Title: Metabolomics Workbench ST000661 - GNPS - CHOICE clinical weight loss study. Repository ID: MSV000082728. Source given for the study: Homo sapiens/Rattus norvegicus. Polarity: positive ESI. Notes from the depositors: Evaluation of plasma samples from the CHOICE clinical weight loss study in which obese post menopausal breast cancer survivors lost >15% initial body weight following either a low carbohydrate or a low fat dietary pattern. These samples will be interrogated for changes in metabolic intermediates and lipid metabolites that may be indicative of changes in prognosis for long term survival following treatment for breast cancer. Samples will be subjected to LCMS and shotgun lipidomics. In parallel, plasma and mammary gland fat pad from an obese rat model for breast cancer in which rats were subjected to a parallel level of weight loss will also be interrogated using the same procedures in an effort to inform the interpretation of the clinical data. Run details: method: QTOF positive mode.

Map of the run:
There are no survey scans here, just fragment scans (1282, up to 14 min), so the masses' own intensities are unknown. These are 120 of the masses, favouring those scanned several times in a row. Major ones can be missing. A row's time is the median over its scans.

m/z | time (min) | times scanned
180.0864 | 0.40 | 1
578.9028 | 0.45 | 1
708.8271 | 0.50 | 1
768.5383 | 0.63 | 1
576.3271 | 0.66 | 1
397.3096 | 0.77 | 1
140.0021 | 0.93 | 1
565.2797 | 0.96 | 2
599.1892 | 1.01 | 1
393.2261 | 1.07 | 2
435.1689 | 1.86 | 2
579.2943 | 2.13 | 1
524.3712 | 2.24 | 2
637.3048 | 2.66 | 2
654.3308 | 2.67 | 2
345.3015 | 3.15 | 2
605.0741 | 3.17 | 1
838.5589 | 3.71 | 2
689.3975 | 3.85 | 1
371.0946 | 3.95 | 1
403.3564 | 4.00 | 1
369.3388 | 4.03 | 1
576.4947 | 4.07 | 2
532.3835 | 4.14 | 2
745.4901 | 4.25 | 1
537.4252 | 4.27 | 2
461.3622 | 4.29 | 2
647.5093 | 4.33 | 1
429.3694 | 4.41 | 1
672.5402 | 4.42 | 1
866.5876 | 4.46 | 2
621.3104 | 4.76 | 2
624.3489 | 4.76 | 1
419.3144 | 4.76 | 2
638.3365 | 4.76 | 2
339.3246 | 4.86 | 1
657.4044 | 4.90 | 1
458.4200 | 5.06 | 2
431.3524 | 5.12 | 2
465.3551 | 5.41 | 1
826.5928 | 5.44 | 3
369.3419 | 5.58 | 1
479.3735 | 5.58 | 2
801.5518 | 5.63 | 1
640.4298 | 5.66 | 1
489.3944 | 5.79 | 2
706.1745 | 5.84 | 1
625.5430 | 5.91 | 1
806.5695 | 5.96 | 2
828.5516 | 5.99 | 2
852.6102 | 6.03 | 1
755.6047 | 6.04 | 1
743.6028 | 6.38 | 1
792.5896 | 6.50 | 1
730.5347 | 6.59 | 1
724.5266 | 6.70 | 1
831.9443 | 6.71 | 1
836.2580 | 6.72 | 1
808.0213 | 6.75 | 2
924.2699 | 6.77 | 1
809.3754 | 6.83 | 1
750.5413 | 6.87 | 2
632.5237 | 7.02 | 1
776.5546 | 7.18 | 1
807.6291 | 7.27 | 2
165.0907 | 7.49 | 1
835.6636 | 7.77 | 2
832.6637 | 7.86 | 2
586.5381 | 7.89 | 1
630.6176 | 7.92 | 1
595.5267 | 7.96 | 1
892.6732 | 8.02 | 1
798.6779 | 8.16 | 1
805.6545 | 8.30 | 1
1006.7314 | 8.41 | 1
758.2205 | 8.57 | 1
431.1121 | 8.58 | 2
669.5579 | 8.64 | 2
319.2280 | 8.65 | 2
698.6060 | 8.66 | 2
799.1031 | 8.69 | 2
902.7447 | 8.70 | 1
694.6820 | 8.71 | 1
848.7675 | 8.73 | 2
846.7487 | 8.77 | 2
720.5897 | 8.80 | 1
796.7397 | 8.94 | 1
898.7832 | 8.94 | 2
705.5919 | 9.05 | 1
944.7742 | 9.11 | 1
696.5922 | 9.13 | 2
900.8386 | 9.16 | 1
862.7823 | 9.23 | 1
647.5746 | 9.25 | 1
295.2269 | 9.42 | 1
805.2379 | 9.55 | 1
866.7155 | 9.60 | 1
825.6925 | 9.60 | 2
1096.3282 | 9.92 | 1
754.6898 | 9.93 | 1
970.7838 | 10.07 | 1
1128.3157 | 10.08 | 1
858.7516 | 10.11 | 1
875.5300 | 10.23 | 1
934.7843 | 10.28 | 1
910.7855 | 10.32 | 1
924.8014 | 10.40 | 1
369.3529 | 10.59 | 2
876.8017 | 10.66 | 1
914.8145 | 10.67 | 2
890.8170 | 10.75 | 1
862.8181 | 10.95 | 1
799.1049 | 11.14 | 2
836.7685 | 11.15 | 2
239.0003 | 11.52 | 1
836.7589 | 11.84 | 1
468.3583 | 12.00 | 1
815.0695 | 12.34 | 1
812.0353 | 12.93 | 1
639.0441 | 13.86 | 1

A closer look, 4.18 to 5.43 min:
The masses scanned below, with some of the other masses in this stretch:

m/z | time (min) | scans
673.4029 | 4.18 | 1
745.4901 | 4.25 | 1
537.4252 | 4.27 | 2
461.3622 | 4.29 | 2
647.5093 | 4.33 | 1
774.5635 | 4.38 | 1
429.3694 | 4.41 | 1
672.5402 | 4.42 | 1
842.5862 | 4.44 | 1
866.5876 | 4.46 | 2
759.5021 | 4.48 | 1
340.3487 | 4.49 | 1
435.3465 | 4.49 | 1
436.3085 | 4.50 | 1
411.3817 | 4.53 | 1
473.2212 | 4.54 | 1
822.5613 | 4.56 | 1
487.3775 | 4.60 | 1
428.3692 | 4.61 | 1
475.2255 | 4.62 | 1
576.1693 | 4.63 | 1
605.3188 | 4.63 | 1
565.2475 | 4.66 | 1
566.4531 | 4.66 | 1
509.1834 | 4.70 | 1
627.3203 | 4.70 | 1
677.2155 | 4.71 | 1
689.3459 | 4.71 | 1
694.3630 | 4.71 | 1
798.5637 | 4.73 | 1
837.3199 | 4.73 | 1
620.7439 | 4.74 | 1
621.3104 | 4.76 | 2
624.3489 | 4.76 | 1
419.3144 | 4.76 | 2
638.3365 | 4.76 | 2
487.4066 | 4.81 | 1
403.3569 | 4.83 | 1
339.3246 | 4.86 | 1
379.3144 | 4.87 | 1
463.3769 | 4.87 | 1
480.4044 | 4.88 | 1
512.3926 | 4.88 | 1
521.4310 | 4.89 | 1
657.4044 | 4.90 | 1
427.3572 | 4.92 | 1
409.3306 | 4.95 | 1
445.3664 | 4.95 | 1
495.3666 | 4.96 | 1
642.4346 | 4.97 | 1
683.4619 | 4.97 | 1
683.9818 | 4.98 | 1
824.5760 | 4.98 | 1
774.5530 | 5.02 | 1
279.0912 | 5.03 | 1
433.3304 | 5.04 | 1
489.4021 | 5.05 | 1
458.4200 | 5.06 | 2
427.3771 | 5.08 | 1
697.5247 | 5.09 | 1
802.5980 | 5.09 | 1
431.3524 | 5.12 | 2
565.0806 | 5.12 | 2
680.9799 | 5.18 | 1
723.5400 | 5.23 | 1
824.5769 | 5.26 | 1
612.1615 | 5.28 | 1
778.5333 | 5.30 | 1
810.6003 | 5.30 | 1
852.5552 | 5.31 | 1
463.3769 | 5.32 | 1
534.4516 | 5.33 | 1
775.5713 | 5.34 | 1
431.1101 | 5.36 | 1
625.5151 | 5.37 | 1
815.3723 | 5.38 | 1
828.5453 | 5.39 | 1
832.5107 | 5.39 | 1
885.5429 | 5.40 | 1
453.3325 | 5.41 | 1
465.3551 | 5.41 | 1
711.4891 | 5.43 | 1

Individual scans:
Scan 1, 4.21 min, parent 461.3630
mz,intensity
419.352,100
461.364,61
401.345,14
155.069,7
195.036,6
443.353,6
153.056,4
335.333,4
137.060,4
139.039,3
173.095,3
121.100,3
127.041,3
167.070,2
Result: The ion is C29H49O4+. This scan alone may not settle the call.
Assigned peaks: 461.364 precursor; 443.353 C29H47O3+; 419.352 C27H47O3+; 401.345 C27H45O2+; 335.333 C23H43O+; 153.056 C8H9O3+

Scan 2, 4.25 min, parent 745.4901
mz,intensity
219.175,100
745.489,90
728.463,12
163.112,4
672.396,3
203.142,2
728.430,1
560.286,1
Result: Tentatively CC(C)(C)c1cc(Cn2c(=O)n(Cc3cc(C(C)(C)C)c(O)c(C(C)(C)C)c3)c(=O)n(Cc3cc(C(C)(C)C)c(O)c(C(C)(C)C)c3)c2=O)ccc1O (C44H61N3O6, [M+NH4]+).
Assigned peaks: 745.489 precursor; 728.463 C44H62N3O6+; 219.175 C15H23O+; 163.112 C11H15O+
Possible structures for C44H61N3O6 [M+NH4]+ (probability): CC(C)(C)c1cc(Cn2c(=O)n(Cc3cc(C(C)(C)C)c(O)c(C(C)(C)C)c3)c(=O)n(Cc3cc(C(C)(C)C)c(O)c(C(C)(C)C)c3)c2=O)ccc1O (0.67); other (0.33)

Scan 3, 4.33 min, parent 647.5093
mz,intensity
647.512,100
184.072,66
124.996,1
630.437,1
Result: Ion C35H72N2O6P+, likely [M+H]+ of C35H71N2O6P; structure open.
Assigned peaks: 647.512 precursor; 184.072 C5H15NO4P+

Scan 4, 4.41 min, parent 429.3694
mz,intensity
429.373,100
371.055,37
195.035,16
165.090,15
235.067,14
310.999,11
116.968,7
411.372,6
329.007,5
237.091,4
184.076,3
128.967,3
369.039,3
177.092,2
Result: Ion formula probably C29H49O2+. This scan alone may not settle the call.

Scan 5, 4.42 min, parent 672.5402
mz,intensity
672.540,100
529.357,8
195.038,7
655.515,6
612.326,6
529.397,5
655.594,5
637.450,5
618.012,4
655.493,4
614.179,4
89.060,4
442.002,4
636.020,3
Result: Ion formula probably C38H74NO8+.

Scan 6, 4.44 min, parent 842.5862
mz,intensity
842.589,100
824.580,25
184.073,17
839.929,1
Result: Tentatively the lipid PC O-38:5;O3 (C46H84NO10P, [M+H]+).
Assigned peaks: 842.589 precursor; 824.580 C46H83NO9P+; 184.073 C5H15NO4P+

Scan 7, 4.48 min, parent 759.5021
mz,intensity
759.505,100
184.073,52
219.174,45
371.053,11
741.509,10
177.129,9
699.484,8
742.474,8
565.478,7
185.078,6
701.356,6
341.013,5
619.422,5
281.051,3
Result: Losses from the precursor: C2H4O2 to 699.484. Candidate ion formulas, none certain: C45H67N4O6+ 0.09. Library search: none.

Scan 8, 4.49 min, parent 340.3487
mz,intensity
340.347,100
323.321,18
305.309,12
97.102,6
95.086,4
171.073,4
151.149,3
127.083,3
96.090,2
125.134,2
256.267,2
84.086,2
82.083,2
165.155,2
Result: Low-mass fragments fit 97.102 C7H13+, 95.086 C7H11+. Formula: undetermined. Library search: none.

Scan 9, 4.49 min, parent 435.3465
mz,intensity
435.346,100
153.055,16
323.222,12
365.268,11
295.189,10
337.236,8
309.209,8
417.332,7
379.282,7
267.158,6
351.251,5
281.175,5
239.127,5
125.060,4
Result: Ion formula probably C27H47O4+. This scan alone may not settle the call.
Assigned peaks: 435.346 precursor; 365.268 C22H37O4+; 337.236 C20H33O4+; 323.222 C19H31O4+; 295.189 C17H27O4+; 281.175 C16H25O4+; 267.158 C15H23O4+; 239.127 C13H19O4+; 153.055 C8H9O3+; 125.060 C7H9O2+

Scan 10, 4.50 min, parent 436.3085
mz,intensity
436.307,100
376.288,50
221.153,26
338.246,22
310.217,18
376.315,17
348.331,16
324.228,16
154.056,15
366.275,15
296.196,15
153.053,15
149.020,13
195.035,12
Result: Losses from the precursor: C2H4O2 to 376.288. Formula: undetermined. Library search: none.

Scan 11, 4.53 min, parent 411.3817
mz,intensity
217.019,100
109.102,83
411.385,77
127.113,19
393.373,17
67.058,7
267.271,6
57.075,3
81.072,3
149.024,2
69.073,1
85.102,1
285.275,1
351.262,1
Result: Ion formula probably C26H51O3+.
Assigned peaks: 411.385 precursor; 393.373 C26H49O2+; 127.113 C8H15O+; 109.102 C8H13+

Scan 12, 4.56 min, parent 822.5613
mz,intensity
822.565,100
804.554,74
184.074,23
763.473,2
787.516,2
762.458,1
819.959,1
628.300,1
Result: Likely the lipid PC 38:6;O (C46H80NO9P, [M+H]+).
Assigned peaks: 822.565 precursor; 804.554 C46H79NO8P+; 184.074 C5H15NO4P+

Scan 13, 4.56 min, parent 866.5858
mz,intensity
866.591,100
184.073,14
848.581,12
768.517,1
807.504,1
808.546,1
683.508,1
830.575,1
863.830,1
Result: Likely the lipid PC 40:6;O2 (C48H84NO10P, [M+H]+).
Assigned peaks: 866.591 precursor; 848.581 C48H83NO9P+; 830.575 C48H81NO8P+; 808.546 C45H79NO9P+; 768.517 C42H75NO9P+; 184.073 C5H15NO4P+

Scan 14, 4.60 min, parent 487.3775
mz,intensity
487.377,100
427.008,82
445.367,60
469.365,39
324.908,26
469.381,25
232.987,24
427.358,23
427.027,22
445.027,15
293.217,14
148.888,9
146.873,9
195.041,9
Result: Ion formula probably C31H51O4+. This scan alone may not settle the call.

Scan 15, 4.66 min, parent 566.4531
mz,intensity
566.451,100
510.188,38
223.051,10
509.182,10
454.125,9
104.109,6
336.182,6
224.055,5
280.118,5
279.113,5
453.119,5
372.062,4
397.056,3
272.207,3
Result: Ion formula probably C30H65NO6P+.

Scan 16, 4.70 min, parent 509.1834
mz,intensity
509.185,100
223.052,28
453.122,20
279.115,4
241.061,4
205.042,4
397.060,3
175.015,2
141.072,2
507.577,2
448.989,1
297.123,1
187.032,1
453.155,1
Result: Likely metal adduct ion.

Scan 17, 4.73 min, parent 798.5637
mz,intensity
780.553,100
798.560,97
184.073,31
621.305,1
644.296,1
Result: Ion C44H81NO9P+, likely [M+H]+ of C44H80NO9P; structure open.
Assigned peaks: 798.560 precursor; 780.553 C44H79NO8P+; 184.073 C5H15NO4P+

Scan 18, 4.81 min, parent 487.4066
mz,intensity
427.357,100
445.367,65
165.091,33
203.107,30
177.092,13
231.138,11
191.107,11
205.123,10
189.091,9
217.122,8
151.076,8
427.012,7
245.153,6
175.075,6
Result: Candidate ion formulas, none certain: C27H55N2O5+ 0.21. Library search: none.

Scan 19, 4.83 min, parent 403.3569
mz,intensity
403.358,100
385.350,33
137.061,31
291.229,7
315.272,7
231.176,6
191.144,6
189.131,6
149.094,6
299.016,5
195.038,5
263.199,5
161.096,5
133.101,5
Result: The ion is C27H47O2+.
Assigned peaks: 403.358 precursor; 385.350 C27H45O+; 231.176 C16H23O+; 191.144 C13H19O+; 161.096 C11H13O+; 137.061 C8H9O2+; 133.101 C10H13+
Possible structures for C27H46O2 [M+H]+ (probability): delta-Tocopherol, Cc1cc(O)cc2c1OC(C)(CCCC(C)CCCC(C)CCCC(C)C)CC2 (0.26); 5Alpha-Cholestan-3Beta-Ol-6-One, CC(C)CCCC(C)C1CCC2C3CC(=O)C4CC(O)CCC4(C)C3CCC12C (0.09); 4-icosylbenzoic acid, CCCCCCCCCCCCCCCCCCCCc1ccc(C(=O)O)cc1 (0.04); CC1=CC(=O)C=C(CCC(C)CCCC(C)CCCC(C)CCCC(C)C)C1=O (in silico) (0.03); other (0.58)

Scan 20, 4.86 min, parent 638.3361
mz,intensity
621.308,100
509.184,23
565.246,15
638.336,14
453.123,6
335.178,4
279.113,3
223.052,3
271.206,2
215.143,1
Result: Ion formula probably C33H54NO7P2+.
Assigned peaks: 638.336 precursor; 621.308 C33H51O7P2+; 565.246 C29H43O7P2+; 509.184 C25H35O7P2+; 453.123 C21H27O7P2+
Possible structures for C33H50O7P2 [M+NH4]+ (probability): CC(C)(C)c1ccc(OP2OCC3(CO2)COP(=O)(Oc2ccc(C(C)(C)C)cc2C(C)(C)C)OC3)c(C(C)(C)C)c1 (0.39); other (0.61)

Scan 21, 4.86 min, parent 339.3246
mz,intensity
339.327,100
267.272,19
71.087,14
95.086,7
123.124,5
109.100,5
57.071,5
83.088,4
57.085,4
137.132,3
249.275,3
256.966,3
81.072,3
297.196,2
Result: The ion is C22H43O2+.

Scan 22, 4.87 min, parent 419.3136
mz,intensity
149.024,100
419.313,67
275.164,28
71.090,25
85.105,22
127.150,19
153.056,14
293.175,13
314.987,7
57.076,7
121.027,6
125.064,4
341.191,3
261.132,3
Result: Ion C26H43O4+, likely [M+H]+ of C26H42O4; structure open. This scan alone may not settle the call.
Assigned peaks: 419.313 precursor; 293.175 C17H25O4+; 275.164 C17H23O3+; 149.024 C8H5O3+
Possible structures for C26H42O4 [M+H]+ (probability): Diisononyl phthalate, CC(C)CCCCCCOC(=O)c1ccccc1C(=O)OCCCCCCC(C)C (0.11); bis(3,4,4-trimethylhexyl) benzene-1,2-dicarboxylate, CCC(C)(C)C(C)CCOC(=O)c1ccccc1C(=O)OCCC(C)C(C)(C)CC (0.06); Dinonyl phthalate, CCCCCCCCCOC(=O)c1ccccc1C(=O)OCCCCCCCCC (0.06); bis(4,6-dimethylheptyl) benzene-1,2-dicarboxylate, CC(C)CC(C)CCCOC(=O)c1ccccc1C(=O)OCCCC(C)CC(C)C (0.06); Octyl decyl phthalate, CCCCCCCCCCOC(=O)c1ccccc1C(=O)OCCCCCCCC (0.06); other (0.65)

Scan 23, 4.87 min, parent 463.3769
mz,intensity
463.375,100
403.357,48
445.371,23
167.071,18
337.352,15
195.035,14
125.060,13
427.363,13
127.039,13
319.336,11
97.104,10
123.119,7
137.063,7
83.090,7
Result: The ion is C27H52NaO4+. This ion alone may not settle the call.

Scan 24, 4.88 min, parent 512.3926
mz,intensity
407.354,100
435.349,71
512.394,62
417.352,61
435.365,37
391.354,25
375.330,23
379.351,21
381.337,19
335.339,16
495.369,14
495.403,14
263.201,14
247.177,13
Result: Ion C29H54NO6+, likely [M+NH4]+ of C29H50O6; structure open. This scan alone may not settle the call.
Assigned peaks: 512.394 precursor; 495.369 C29H51O6+; 435.349 C27H47O4+; 407.354 C26H47O3+; 381.337 C24H45O3+; 263.201 C17H27O2+

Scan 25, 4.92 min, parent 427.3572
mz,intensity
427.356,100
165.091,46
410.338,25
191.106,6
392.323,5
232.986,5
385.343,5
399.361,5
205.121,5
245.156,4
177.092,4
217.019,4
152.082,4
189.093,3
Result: Ion formula probably C29H47O2+. This scan alone may not settle the call.

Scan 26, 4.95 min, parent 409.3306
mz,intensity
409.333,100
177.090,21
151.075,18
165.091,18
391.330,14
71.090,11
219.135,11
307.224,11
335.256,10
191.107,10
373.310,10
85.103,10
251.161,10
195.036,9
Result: Ion formula probably C25H45O4+. This scan alone may not settle the call.
Assigned peaks: 409.333 precursor; 373.310 C25H41O2+; 335.256 C21H35O3+; 191.107 C12H15O2+; 177.090 C11H13O2+; 165.091 C10H13O2+; 151.075 C9H11O2+

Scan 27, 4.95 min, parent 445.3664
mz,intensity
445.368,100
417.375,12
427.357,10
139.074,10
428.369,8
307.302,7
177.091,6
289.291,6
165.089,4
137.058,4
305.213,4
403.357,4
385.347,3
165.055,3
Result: Ion formula probably C29H49O3+.
Assigned peaks: 445.368 precursor; 427.357 C29H47O2+; 417.375 C28H49O2+; 403.357 C27H47O2+; 385.347 C27H45O+; 307.302 C21H39O+; 305.213 C19H29O3+; 289.291 C21H37+; 177.091 C11H13O2+; 165.055 C9H9O3+
Possible structures for C29H48O3 [M+H]+ (probability): Cc1c(C)c2c(c(C)c1O)CC(=O)C(C)(CCCC(C)CCCC(C)CCCC(C)C)O2 (0.07); Cc1c(C)c2c(c(C=O)c1O)CCC(C)(CCCC(C)CCCC(C)CCCC(C)C)O2 (0.06); Cc1c(C)c2c(c(C)c1O)C(=O)CC(C)(CCCC(C)CCCC(C)CCCC(C)C)O2 (0.04); other (0.83)

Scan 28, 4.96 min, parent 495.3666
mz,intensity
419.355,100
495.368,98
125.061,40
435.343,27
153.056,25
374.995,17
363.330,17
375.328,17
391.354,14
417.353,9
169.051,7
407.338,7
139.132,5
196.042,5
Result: Appears at about the same time as scan 24, and together they fit one molecule, C29H50O6, as [M+NH4]+ there and [M+H]+ here. So this ion is probably C29H51O6+.
Assigned peaks: 495.368 precursor; 419.355 C27H47O3+; 407.338 C22H47O6+; 375.328 C25H43O2+; 169.051 C8H9O4+; 153.056 C8H9O3+; 125.061 C7H9O2+

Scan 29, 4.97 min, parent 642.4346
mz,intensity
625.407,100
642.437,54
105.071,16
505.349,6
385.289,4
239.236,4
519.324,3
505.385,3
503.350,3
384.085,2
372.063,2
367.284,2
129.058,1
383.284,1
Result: Ion formula probably C38H60NO7+.
Assigned peaks: 642.437 precursor; 625.407 C38H57O7+
Possible structures for C38H56O7 [M+NH4]+ (probability): CCCCCCCCCCCCCCCC(=O)OCC(O)C1OC(c2ccc(C)cc2)OC2COC(c3ccc(C)cc3)OC21 (in silico) (0.10); other (0.90)

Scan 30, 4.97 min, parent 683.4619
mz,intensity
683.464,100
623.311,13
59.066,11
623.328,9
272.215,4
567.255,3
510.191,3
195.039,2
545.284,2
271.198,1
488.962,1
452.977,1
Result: Ion formula probably C36H69NaO8P+. This ion alone may not settle the call.

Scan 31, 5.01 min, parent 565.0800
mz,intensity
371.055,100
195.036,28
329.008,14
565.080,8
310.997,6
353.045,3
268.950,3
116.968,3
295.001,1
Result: Candidate ion formulas, none certain: C27H22N2O8PS+ 0.09. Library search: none.

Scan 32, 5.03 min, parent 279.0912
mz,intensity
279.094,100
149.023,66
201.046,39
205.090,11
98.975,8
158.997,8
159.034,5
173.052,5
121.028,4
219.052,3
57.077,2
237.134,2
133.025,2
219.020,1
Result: The ion is C18H16OP+.

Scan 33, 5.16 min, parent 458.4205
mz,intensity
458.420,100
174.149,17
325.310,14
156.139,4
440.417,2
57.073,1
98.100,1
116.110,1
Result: Ion C27H56NO4+, likely [M+H]+ of C27H55NO4; structure open.
Assigned peaks: 458.420 precursor; 325.310 C21H41O2+; 174.149 C9H20NO2+; 156.139 C9H18NO+
Possible structures for C27H55NO4 [M+H]+ (probability): CCCCCCCCCCCCCCCCCC(=O)OC(C)CN(CC(C)O)CC(C)O (in silico) (0.10); other (0.90)

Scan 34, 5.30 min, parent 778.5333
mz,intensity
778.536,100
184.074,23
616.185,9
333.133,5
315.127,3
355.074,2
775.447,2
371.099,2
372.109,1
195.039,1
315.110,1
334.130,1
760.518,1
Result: Lipid: PC 36:6 (C44H76NO8P, [M+H]+).
Assigned peaks: 778.536 precursor; 315.127 C21H17NO2+•; 184.074 C5H15NO4P+

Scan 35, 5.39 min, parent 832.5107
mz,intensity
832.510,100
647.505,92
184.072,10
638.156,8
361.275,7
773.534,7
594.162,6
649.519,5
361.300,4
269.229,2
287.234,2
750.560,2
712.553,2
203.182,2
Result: Lipid: PS 40:8 (C46H74NO10P, [M+H]+).
Assigned peaks: 832.510 precursor; 649.519 C43H69O4+; 361.275 C23H37O3+

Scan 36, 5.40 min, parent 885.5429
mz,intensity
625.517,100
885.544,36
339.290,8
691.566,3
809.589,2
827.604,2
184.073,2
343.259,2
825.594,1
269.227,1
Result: Ion C47H82O13P+, likely [M+H]+ of C47H81O13P; structure open.
Assigned peaks: 885.544 precursor; 339.290 C21H39O3+

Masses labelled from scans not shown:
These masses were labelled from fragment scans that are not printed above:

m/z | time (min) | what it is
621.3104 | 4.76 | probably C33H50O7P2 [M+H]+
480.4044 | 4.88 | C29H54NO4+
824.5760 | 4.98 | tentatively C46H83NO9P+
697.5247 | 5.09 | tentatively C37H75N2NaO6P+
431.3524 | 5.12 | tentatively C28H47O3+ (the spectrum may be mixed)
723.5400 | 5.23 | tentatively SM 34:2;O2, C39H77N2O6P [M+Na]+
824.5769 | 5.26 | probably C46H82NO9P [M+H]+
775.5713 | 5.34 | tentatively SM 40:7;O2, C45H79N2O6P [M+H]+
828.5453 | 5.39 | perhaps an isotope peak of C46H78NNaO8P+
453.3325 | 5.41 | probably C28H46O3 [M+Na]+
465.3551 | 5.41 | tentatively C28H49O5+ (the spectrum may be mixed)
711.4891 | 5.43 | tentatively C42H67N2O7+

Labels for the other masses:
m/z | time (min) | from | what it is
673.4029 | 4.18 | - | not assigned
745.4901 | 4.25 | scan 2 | tentatively CC(C)(C)c1cc(Cn2c(=O)n(Cc3cc(C(C)(C)C)c(O)c(C(C)(C)C)c3)c(=O)n(Cc3cc(C(C)(C)C)c(O)c(C(C)(C)C)c3)c2=O)ccc1O, C44H61N3O6 [M+NH4]+, usually a lab contaminant
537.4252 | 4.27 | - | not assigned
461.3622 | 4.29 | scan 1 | probably C29H49O4+
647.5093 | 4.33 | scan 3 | probably C35H71N2O6P [M+H]+
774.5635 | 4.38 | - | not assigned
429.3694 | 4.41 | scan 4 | tentatively C29H49O2+
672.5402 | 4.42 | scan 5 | tentatively C38H74NO8+
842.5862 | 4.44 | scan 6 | tentatively PC O-38:5;O3, C46H84NO10P [M+H]+
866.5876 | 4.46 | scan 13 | likely PC 40:6;O2, C48H84NO10P [M+H]+
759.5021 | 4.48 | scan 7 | not assigned
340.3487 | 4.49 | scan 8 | not assigned
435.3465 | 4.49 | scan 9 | tentatively C27H47O4+
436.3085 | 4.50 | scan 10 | not assigned
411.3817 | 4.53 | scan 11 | tentatively C26H51O3+
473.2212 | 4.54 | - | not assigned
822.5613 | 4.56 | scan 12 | likely PC 38:6;O, C46H80NO9P [M+H]+
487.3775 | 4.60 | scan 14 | tentatively C31H51O4+
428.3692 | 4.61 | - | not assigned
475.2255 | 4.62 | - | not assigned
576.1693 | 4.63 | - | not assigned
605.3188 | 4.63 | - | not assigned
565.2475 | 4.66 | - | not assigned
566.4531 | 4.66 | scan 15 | tentatively C30H65NO6P+
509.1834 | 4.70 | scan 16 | probably a metal adduct ion
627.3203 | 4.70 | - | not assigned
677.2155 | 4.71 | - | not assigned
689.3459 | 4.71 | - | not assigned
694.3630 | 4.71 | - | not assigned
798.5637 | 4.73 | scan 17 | probably C44H80NO9P [M+H]+
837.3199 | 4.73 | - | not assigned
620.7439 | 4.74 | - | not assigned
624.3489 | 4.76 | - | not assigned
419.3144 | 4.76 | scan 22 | probably C26H42O4 [M+H]+
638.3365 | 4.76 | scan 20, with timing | probably [M+NH4]+ of the molecule that gives 621.3104 (C33H50O7P2)
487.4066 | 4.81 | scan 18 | not assigned
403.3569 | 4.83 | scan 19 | C27H47O2+
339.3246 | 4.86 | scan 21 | probably C22H43O2+
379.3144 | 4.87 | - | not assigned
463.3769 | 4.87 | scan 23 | probably C27H52NaO4+
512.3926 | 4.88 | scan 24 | probably C29H50O6 [M+NH4]+
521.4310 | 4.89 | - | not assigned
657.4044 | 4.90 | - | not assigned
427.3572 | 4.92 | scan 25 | tentatively C29H47O2+
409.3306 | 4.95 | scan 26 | tentatively C25H45O4+
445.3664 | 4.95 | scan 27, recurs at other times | tentatively C29H49O3+ (perhaps background, or a peak's tail)
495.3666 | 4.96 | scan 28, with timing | probably [M+H]+ of the molecule that gives 512.3926 (C29H50O6)
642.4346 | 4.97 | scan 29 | tentatively C38H60NO7+
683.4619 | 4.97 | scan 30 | tentatively C36H69NaO8P+
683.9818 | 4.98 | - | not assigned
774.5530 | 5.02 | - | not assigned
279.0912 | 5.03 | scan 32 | probably C18H16OP+
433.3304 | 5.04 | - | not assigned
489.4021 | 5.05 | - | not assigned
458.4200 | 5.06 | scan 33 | probably C27H55NO4 [M+H]+
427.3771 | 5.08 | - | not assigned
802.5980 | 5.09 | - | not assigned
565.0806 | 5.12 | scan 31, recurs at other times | not assigned (perhaps background, or a peak's tail)
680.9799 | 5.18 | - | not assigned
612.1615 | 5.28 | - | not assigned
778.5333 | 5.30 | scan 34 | PC 36:6, C44H76NO8P [M+H]+
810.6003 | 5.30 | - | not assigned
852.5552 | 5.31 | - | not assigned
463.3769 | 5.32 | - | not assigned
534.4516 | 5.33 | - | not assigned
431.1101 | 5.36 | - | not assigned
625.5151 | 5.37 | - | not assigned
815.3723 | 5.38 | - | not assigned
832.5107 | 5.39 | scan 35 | PS 40:8, C46H74NO10P [M+H]+
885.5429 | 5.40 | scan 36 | probably C47H81O13P [M+H]+

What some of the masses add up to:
- At 4.76 min, 2 masses probably come from one molecule, C33H50O7P2: 621.3104 [M+H]+ and 638.3365 [M+NH4]+.
- At 4.88 min, 2 masses probably come from one molecule, C29H50O6: 512.3926 [M+NH4]+ and 495.3666 [M+H]+.